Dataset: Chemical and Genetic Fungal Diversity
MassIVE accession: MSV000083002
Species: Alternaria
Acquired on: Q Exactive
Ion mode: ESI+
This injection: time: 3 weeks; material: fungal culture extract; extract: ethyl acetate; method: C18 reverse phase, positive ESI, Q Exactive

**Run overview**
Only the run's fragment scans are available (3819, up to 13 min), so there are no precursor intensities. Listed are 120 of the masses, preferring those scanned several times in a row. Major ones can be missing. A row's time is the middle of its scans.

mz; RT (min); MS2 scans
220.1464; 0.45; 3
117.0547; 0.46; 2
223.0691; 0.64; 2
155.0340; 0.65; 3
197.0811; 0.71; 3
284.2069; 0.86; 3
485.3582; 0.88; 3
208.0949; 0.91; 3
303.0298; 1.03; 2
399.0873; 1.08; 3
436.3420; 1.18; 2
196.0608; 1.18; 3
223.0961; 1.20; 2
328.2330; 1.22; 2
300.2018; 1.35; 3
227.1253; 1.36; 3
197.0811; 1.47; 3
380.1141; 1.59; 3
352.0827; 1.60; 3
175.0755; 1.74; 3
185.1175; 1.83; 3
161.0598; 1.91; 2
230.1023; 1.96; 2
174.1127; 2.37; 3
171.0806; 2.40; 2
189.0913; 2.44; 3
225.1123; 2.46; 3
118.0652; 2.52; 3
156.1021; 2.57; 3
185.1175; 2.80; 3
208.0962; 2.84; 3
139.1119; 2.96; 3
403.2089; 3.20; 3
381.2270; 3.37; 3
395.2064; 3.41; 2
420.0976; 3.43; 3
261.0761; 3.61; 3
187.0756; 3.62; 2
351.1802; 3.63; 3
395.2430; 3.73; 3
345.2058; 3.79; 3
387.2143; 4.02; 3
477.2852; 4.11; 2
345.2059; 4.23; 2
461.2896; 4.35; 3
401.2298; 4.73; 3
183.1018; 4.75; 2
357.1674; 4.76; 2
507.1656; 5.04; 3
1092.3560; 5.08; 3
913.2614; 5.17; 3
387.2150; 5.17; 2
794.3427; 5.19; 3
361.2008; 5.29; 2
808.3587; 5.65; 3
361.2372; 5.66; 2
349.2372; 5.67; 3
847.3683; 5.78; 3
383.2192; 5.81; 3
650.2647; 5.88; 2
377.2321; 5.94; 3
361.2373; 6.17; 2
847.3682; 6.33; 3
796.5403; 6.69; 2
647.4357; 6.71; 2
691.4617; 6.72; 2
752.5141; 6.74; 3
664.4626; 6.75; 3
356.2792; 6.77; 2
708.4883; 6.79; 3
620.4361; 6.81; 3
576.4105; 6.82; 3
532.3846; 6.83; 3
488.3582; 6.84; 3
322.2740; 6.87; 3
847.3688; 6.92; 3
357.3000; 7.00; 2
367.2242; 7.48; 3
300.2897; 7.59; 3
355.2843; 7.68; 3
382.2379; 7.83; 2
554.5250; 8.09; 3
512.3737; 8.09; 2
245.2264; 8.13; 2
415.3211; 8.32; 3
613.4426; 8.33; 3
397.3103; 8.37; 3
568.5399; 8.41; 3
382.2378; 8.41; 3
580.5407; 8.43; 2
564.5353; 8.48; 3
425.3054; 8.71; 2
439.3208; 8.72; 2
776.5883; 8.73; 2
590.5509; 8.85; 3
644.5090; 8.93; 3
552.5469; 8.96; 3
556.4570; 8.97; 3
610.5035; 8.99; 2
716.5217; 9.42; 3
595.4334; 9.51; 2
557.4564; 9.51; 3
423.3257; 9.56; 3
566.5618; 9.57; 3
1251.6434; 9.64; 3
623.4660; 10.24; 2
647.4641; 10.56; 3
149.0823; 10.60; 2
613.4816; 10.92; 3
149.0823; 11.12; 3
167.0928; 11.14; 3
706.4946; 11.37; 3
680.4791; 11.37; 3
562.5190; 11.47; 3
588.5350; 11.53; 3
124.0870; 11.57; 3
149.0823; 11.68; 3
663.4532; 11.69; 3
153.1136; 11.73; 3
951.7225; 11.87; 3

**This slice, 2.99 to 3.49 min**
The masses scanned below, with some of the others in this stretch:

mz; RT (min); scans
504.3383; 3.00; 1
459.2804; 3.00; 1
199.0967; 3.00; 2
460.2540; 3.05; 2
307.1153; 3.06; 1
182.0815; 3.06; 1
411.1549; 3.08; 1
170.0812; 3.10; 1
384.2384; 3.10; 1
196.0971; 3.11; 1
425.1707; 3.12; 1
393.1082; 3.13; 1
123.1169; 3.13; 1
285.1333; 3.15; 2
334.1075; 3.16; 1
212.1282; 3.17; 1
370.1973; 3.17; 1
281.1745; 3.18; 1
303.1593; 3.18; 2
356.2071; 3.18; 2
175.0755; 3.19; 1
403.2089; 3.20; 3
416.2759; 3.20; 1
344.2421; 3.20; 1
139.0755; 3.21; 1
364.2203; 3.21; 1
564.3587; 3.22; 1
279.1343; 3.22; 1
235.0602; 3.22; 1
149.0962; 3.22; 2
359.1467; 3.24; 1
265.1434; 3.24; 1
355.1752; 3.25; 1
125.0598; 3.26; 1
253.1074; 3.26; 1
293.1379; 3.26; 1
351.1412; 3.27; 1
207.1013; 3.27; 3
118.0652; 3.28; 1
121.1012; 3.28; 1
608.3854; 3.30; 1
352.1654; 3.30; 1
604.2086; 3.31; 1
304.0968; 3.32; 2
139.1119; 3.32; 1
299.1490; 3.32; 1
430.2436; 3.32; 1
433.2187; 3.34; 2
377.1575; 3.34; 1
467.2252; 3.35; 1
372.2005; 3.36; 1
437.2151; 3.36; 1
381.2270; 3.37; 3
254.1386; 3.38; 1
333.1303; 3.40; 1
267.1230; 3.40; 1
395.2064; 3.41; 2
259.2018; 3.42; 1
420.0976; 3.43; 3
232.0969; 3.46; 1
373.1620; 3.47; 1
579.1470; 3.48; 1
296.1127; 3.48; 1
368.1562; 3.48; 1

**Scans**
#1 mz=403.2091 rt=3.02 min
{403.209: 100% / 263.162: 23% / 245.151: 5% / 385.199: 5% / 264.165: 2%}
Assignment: C21H32NaO6+; most likely C21H32O6 as [M+Na]+. No structure assigned.
Annotated peaks:
- 245.151 C14H22NaO2+
- 263.162 C14H24NaO3+
- 385.199 C21H30NaO5+
- 403.209 C21H32NaO6+ (precursor)

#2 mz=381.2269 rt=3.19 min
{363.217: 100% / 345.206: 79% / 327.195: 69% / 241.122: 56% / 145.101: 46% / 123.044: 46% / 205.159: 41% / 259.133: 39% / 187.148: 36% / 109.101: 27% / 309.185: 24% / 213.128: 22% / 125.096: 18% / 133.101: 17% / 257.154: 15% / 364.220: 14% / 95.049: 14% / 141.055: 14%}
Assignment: Ion formula C21H33O6+; adduct and structure open.
Annotated peaks:
- 95.049 C6H7O+
- 109.101 C8H13+
- 123.044 C7H7O2+
- 125.096 C8H13O+
- 133.101 C10H13+
- 141.055 C7H9O3+
- 145.101 C11H13+
- 187.148 C14H19+
- 205.159 C14H21O+
- 309.185 C21H25O2+
- 327.195 C21H27O3+
- 345.206 C21H29O4+
- 363.217 C21H31O5+

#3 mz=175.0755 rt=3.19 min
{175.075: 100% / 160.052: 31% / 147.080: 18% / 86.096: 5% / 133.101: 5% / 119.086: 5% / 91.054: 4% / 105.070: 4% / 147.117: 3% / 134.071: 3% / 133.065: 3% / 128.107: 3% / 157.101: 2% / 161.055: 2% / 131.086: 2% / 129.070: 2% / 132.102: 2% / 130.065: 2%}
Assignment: Losses from the precursor: CO to 147.080. Low-mass fragments fit 134.071 C7H8N3+, 131.086 C10H11+, 129.070 C10H9+, 128.107 C7H14NO+, 119.086 C9H11+, 105.070 C8H9+, 91.054 C7H7+, 86.096 C5H12N+. Often a marker: 86.096 (leucine or isoleucine immonium); isomers are possible.

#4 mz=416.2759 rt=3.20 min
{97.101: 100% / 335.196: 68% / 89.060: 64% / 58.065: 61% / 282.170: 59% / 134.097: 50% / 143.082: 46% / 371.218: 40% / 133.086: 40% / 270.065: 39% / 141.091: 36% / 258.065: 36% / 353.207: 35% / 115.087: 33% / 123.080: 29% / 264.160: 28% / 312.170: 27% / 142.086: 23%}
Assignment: Losses from the precursor: C2H7N to 371.218. Low-mass fragments fit 143.082 C6H11N2O2+, 142.086 C7H12NO2+, 141.091 C8H13O2+, 134.097 C9H12N+, 133.086 C6H13O3+, 123.080 C8H11O+, 115.087 C5H11N2O+, 97.101 C7H13+, 89.060 C4H9O2+, 58.065 C3H8N+. Often a marker: 133.086 (polyethylene glycol unit), 89.060 (polyethylene glycol unit); isomers are possible. Ranked ion formulas (unconfirmed): C20H38N3O6+, score 0.35.

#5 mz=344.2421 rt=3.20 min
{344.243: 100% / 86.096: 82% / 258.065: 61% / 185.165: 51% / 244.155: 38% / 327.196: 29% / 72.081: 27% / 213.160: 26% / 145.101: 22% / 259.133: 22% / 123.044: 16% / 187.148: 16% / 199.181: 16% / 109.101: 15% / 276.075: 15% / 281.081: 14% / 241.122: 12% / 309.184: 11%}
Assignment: Ion formula probably C18H34NO5+. This scan alone may not settle the call.

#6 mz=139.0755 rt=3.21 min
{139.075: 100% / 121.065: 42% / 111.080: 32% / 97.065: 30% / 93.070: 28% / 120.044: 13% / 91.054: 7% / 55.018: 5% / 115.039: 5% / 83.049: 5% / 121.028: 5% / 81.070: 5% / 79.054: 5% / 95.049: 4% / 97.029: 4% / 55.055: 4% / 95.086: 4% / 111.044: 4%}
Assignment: Ion formula C8H11O2+; adduct and structure open.
Annotated peaks:
- 55.018 C3H3O+
- 55.055 C4H7+
- 79.054 C6H7+
- 81.070 C6H9+
- 83.049 C5H7O+
- 91.054 C7H7+
- 93.070 C7H9+
- 95.049 C6H7O+
- 95.086 C7H11+
- 97.029 C5H5O2+
- 97.065 C6H9O+
- 111.044 C6H7O2+
- 111.080 C7H11O+
- 121.065 C8H9O+
- 139.075 C8H11O2+ (precursor)

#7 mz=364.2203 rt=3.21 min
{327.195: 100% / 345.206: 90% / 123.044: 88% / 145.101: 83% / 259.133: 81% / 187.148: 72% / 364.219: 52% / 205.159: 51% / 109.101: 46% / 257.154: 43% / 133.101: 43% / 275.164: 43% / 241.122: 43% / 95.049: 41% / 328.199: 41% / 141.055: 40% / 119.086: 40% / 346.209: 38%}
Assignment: Ion formula probably C21H31O5+. What was isolated is the M+1 isotope of that ion.

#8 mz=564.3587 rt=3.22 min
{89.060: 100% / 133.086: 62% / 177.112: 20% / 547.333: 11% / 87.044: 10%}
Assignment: Neutral formula C24H50O13 ([M+NH4]+); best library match dodecaethylene glycol, SMILES C(COCCOCCO)OCCOCCOCCOCCOCCOCCOCCOCCOCCO.
Annotated peaks:
- 87.044 C4H7O2+
- 89.060 C4H9O2+ (piece *CCOCCO)
- 133.086 C6H13O3+ (piece *CCOCCOCCO)
- 177.112 C8H17O4+ (piece *CCOCCOCCOCCO)
- 547.333 C24H51O13+

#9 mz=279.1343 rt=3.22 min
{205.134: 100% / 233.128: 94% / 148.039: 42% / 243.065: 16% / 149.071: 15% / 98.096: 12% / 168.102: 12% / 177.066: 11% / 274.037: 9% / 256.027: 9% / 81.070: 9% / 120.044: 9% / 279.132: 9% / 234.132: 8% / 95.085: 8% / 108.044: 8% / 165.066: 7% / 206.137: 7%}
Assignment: Ion formula probably C14H19N2O4+.
Annotated peaks:
- 81.070 C6H9+
- 95.085 C7H11+
- 98.096 C6H12N+
- 108.044 C6H6NO+
- 120.044 C7H6NO+
- 148.039 C8H6NO2+
- 149.071 C8H9N2O+
- 165.066 C8H9N2O2+
- 168.102 C9H14NO2+
- 177.066 C9H9N2O2+
- 205.134 C12H17N2O+
- 233.128 C13H17N2O2+
- 279.132 C14H19N2O4+ (precursor)

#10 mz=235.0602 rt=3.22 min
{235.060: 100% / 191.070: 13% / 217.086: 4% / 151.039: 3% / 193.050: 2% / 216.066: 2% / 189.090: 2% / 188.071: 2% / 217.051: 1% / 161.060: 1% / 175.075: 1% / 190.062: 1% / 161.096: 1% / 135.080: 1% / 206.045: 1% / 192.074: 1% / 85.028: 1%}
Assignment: C12H11O5+; most likely C12H10O5 as [M+H]+. No structure assigned.
Structure candidates for C12H10O5 [M+H]+, most likely first:
- 24% COc1ccc2c(CC(=O)O)cc(=O)oc2c1
- 4% Cc1cc(O)cc2oc(CC(=O)O)cc(=O)c12 (in silico)
- 3% 2-(7-hydroxy-8-methyl-2-oxochromen-4-yl)acetic acid, Cc1c(O)ccc2c(CC(=O)O)cc(=O)oc12
- 69% none of these
Annotated peaks:
- 85.028 C4H5O2+
- 135.080 C9H11O+
- 151.039 C8H7O3+
- 161.060 C10H9O2+
- 191.070 C11H11O3+
- 193.050 C10H9O4+
- 235.060 C12H11O5+ (precursor)

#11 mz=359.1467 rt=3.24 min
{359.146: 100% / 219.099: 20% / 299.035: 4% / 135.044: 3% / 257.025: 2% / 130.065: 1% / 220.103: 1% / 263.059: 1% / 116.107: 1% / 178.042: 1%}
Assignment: C18H24NaO6+; most likely C18H24O6 as [M+Na]+. No structure assigned.
Annotated peaks:
- 135.044 C8H7O2+
- 219.099 C11H16NaO3+
- 359.146 C18H24NaO6+ (precursor)

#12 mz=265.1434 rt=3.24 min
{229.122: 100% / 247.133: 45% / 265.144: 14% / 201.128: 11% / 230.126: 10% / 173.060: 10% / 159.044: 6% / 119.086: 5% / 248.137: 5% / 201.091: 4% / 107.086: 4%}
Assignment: C15H21O4+; most likely C15H20O4 as [M+H]+. No structure assigned.
Annotated peaks:
- 107.086 C8H11+
- 119.086 C9H11+
- 201.091 C13H13O2+
- 201.128 C14H17O+
- 229.122 C15H17O2+
- 247.133 C15H19O3+
- 265.144 C15H21O4+ (precursor)

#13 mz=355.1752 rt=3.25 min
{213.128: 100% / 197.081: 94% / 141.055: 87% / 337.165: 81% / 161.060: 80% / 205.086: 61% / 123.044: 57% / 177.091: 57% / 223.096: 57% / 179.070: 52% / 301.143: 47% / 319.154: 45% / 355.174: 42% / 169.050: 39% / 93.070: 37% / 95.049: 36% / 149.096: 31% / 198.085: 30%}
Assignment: C18H27O7+; most likely C18H26O7 as [M+H]+. No structure assigned.
Annotated peaks:
- 93.070 C7H9+
- 95.049 C6H7O+
- 123.044 C7H7O2+
- 141.055 C7H9O3+
- 149.096 C10H13O+
- 161.060 C10H9O2+
- 169.050 C8H9O4+
- 177.091 C11H13O2+
- 179.070 C10H11O3+
- 197.081 C10H13O4+
- 205.086 C12H13O3+
- 213.128 C15H17O+
- 223.096 C12H15O4+
- 301.143 C18H21O4+
- 319.154 C18H23O5+
- 337.165 C18H25O6+
- 355.174 C18H27O7+ (precursor)

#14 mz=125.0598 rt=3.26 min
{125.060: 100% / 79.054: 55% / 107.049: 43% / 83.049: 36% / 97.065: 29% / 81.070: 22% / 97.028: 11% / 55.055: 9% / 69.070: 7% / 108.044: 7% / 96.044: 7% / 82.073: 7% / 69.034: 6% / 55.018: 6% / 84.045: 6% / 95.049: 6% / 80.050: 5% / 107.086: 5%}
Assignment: Ion formula C7H9O2+; adduct and structure open.
Annotated peaks:
- 55.018 C3H3O+
- 55.055 C4H7+
- 69.034 C4H5O+
- 69.070 C5H9+
- 79.054 C6H7+
- 81.070 C6H9+
- 83.049 C5H7O+
- 95.049 C6H7O+
- 97.028 C5H5O2+
- 97.065 C6H9O+
- 107.049 C7H7O+
- 125.060 C7H9O2+ (precursor)

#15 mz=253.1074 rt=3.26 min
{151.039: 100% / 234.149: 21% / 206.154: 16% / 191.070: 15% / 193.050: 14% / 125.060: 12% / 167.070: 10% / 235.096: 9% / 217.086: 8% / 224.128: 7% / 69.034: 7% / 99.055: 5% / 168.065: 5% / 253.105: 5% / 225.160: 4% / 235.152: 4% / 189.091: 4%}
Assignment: C13H17O5+; most likely C13H16O5 as [M+H]+. No structure assigned.
Annotated peaks:
- 69.034 C4H5O+
- 125.060 C7H9O2+
- 151.039 C8H7O3+
- 167.070 C9H11O3+
- 189.091 C12H13O2+
- 191.070 C11H11O3+
- 193.050 C10H9O4+
- 217.086 C13H13O3+
- 235.096 C13H15O4+
- 253.105 C13H17O5+ (precursor)

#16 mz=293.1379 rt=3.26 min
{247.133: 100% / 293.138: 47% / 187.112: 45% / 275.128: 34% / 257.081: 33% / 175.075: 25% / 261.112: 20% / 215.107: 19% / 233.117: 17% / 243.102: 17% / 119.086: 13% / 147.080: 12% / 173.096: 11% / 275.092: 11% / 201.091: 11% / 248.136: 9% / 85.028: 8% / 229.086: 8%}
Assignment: Ion formula probably C16H21O5+. This ion alone may not settle the call.
Annotated peaks:
- 85.028 C4H5O2+
- 119.086 C9H11+
- 147.080 C10H11O+
- 173.096 C12H13O+
- 175.075 C11H11O2+
- 187.112 C13H15O+
- 201.091 C13H13O2+
- 215.107 C14H15O2+
- 229.086 C14H13O3+
- 233.117 C14H17O3+
- 243.102 C15H15O3+
- 247.133 C15H19O3+
- 261.112 C15H17O4+
- 275.128 C16H19O4+
- 293.138 C16H21O5+ (precursor)

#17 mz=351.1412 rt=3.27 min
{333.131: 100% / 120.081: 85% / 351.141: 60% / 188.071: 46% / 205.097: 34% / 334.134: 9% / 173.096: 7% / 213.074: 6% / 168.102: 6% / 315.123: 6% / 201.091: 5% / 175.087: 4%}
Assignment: Likely calcium adduct ion: CaC16H27N2O2S+.

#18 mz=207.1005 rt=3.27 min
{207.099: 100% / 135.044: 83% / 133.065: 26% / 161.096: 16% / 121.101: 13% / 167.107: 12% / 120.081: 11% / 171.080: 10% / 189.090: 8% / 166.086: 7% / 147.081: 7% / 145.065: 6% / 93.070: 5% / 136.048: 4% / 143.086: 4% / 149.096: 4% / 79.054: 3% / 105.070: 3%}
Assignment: Losses from the precursor: H2O to 189.090, 2 H2O to 171.080, CH2O2 to 161.096. Low-mass fragments fit 93.070 C7H9+.

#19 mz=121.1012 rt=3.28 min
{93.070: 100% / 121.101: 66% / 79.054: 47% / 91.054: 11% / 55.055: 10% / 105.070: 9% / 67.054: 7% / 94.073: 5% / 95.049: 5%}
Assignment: Ion formula C9H13+; adduct and structure open.
Annotated peaks:
- 55.055 C4H7+
- 67.054 C5H7+
- 79.054 C6H7+
- 91.054 C7H7+
- 93.070 C7H9+
- 105.070 C8H9+

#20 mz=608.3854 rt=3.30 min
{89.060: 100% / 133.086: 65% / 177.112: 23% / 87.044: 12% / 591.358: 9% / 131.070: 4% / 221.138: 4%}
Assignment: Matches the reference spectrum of HO-PEG13-OH. Formula C26H54O14, ion [M+NH4]+, structure OCCOCCOCCOCCOCCOCCOCCOCCOCCOCCOCCOCCOCCO. Stereochemistry is not determined.
Annotated peaks:
- 87.044 C4H7O2+
- 89.060 C4H9O2+ (piece *CCOCCO)
- 133.086 C6H13O3+ (piece *CCOCCOCCO)
- 177.112 C8H17O4+ (piece *CCOCCOCCOCCO)
- 221.138 C10H21O5+ (piece *CCOCCOCCOCCOCCO)

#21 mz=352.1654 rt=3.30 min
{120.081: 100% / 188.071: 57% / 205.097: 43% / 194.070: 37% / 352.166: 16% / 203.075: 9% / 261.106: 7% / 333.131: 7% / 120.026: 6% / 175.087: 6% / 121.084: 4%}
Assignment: Formula C20H21N3O3, ion [M+H]+. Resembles H-phe-trp-oh (NC(Cc1ccccc1)C(=O)NC(Cc1c[nH]c2ccccc12)C(=O)O) but not peak for peak; possibly an isomer.
Annotated peaks:
- 120.081 C8H10N+
- 175.087 C10H11N2O+
- 188.071 C11H10NO2+
- 205.097 C11H13N2O2+
- 352.166 C20H22N3O3+ (precursor)

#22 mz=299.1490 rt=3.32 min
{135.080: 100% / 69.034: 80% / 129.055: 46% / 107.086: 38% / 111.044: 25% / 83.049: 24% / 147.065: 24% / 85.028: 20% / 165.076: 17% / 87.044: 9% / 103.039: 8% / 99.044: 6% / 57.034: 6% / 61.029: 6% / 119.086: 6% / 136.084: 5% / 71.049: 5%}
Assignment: C15H23O6+; most likely C15H22O6 as [M+H]+. No structure assigned.
Structure candidates for C15H22O6 [M+H]+, most likely first:
- 14% Cc1ccc(C2OCC(O)C(C(O)C(O)CO)O2)cc1C
- 11% Cc1ccc(C2OC(CO)C(O)C(C(O)CO)O2)cc1C
- 5% Cc1ccc(C2OCC(O)C(C(O)C(O)CO)O2)c(C)c1
- 70% none of these
Annotated peaks:
- 57.034 C3H5O+
- 61.029 C2H5O2+
- 69.034 C4H5O+
- 71.049 C4H7O+
- 83.049 C5H7O+
- 85.028 C4H5O2+
- 87.044 C4H7O2+
- 99.044 C5H7O2+
- 103.039 C4H7O3+
- 107.086 C8H11+
- 111.044 C6H7O2+
- 119.086 C9H11+
- 129.055 C6H9O3+
- 135.080 C9H11O+
- 147.065 C6H11O4+
- 165.076 C6H13O5+

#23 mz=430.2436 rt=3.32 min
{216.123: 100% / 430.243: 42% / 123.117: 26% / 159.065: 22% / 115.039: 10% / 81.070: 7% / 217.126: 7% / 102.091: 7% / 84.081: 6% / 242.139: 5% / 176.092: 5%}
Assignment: Ion formula C21H36NO8+; adduct and structure open. Class: Carboxylic acids and derivatives.
Annotated peaks:
- 81.070 C6H9+
- 84.081 C5H10N+
- 102.091 C5H12NO+
- 115.039 C5H7O3+
- 123.117 C9H15+
- 159.065 C7H11O4+
- 176.092 C7H14NO4+
- 216.123 C10H18NO4+
- 242.139 C12H20NO4+
- 430.243 C21H36NO8+ (precursor)

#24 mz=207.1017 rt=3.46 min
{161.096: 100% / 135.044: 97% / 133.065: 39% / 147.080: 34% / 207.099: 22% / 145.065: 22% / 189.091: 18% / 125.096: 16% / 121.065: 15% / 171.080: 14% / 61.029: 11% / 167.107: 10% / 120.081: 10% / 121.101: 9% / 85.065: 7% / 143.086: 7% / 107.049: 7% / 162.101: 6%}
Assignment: Ion formula C12H15O3+; adduct and structure open.
Annotated peaks:
- 61.029 C2H5O2+
- 85.065 C5H9O+
- 107.049 C7H7O+
- 121.065 C8H9O+
- 125.096 C8H13O+
- 133.065 C9H9O+
- 135.044 C8H7O2+
- 143.086 C11H11+
- 145.065 C10H9O+
- 147.080 C10H11O+
- 161.096 C11H13O+
- 171.080 C12H11O+
- 189.091 C12H13O2+
- 207.099 C12H15O3+ (precursor)

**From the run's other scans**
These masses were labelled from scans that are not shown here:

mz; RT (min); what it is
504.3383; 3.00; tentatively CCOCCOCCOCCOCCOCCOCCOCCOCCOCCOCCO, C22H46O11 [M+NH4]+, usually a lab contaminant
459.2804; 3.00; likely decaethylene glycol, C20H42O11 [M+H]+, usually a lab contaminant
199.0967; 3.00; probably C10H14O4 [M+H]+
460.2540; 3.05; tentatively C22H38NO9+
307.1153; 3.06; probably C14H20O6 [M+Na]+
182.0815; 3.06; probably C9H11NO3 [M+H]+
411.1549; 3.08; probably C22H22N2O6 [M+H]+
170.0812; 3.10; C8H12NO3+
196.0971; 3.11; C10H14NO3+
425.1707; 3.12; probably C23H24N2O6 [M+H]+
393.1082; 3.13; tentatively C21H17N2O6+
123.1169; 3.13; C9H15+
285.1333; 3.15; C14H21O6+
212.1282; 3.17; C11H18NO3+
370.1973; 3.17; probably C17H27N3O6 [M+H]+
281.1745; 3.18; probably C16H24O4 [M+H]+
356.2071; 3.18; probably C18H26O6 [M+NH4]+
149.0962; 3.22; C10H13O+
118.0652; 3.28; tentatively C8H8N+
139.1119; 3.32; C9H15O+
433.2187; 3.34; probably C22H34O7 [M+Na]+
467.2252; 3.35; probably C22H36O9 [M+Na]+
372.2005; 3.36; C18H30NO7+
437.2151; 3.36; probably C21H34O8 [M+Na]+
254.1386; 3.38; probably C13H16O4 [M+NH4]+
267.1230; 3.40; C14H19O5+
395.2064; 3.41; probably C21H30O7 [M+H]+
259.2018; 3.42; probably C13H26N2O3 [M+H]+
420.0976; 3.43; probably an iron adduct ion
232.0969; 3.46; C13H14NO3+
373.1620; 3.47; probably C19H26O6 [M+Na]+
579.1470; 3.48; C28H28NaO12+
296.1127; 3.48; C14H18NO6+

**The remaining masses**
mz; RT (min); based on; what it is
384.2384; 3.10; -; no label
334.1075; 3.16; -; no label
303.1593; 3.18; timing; probably [M+H-2H2O]+ of the molecule that gives 356.2071 (C18H26O6)
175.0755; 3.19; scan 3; no label
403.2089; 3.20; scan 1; probably C21H32O6 [M+Na]+
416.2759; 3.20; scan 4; no label
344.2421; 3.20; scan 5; tentatively C18H34NO5+
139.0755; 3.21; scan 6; C8H11O2+
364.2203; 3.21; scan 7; perhaps an isotope peak of C21H31O5+
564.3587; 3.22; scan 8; putatively dodecaethylene glycol, C24H50O13 [M+NH4]+, usually a lab contaminant
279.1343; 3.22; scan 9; tentatively C14H19N2O4+
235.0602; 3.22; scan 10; probably C12H10O5 [M+H]+
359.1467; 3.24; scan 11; probably C18H24O6 [M+Na]+
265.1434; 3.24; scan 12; probably C15H20O4 [M+H]+
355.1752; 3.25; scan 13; probably C18H26O7 [M+H]+
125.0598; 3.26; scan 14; C7H9O2+
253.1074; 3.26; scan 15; probably C13H16O5 [M+H]+
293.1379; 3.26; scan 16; tentatively C16H21O5+
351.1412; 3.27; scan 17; probably a calcium adduct ion
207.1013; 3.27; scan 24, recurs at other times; C12H15O3+ (perhaps background, or a peak's tail)
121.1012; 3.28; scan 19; C9H13+
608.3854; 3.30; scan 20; putatively HO-PEG13-OH, C26H54O14 [M+NH4]+, usually a lab contaminant
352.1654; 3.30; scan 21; tentatively H-phe-trp-oh or an isomer, C20H21N3O3 [M+H]+
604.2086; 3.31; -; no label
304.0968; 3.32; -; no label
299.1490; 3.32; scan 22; probably C15H22O6 [M+H]+
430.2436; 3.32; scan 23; C21H36NO8+
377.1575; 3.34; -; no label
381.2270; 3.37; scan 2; C21H33O6+
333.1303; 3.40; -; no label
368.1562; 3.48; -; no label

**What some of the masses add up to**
- At 3.18 min, 2 masses probably come from one molecule, C18H26O6: 356.2071 [M+NH4]+ and 303.1593 [M+H-2H2O]+.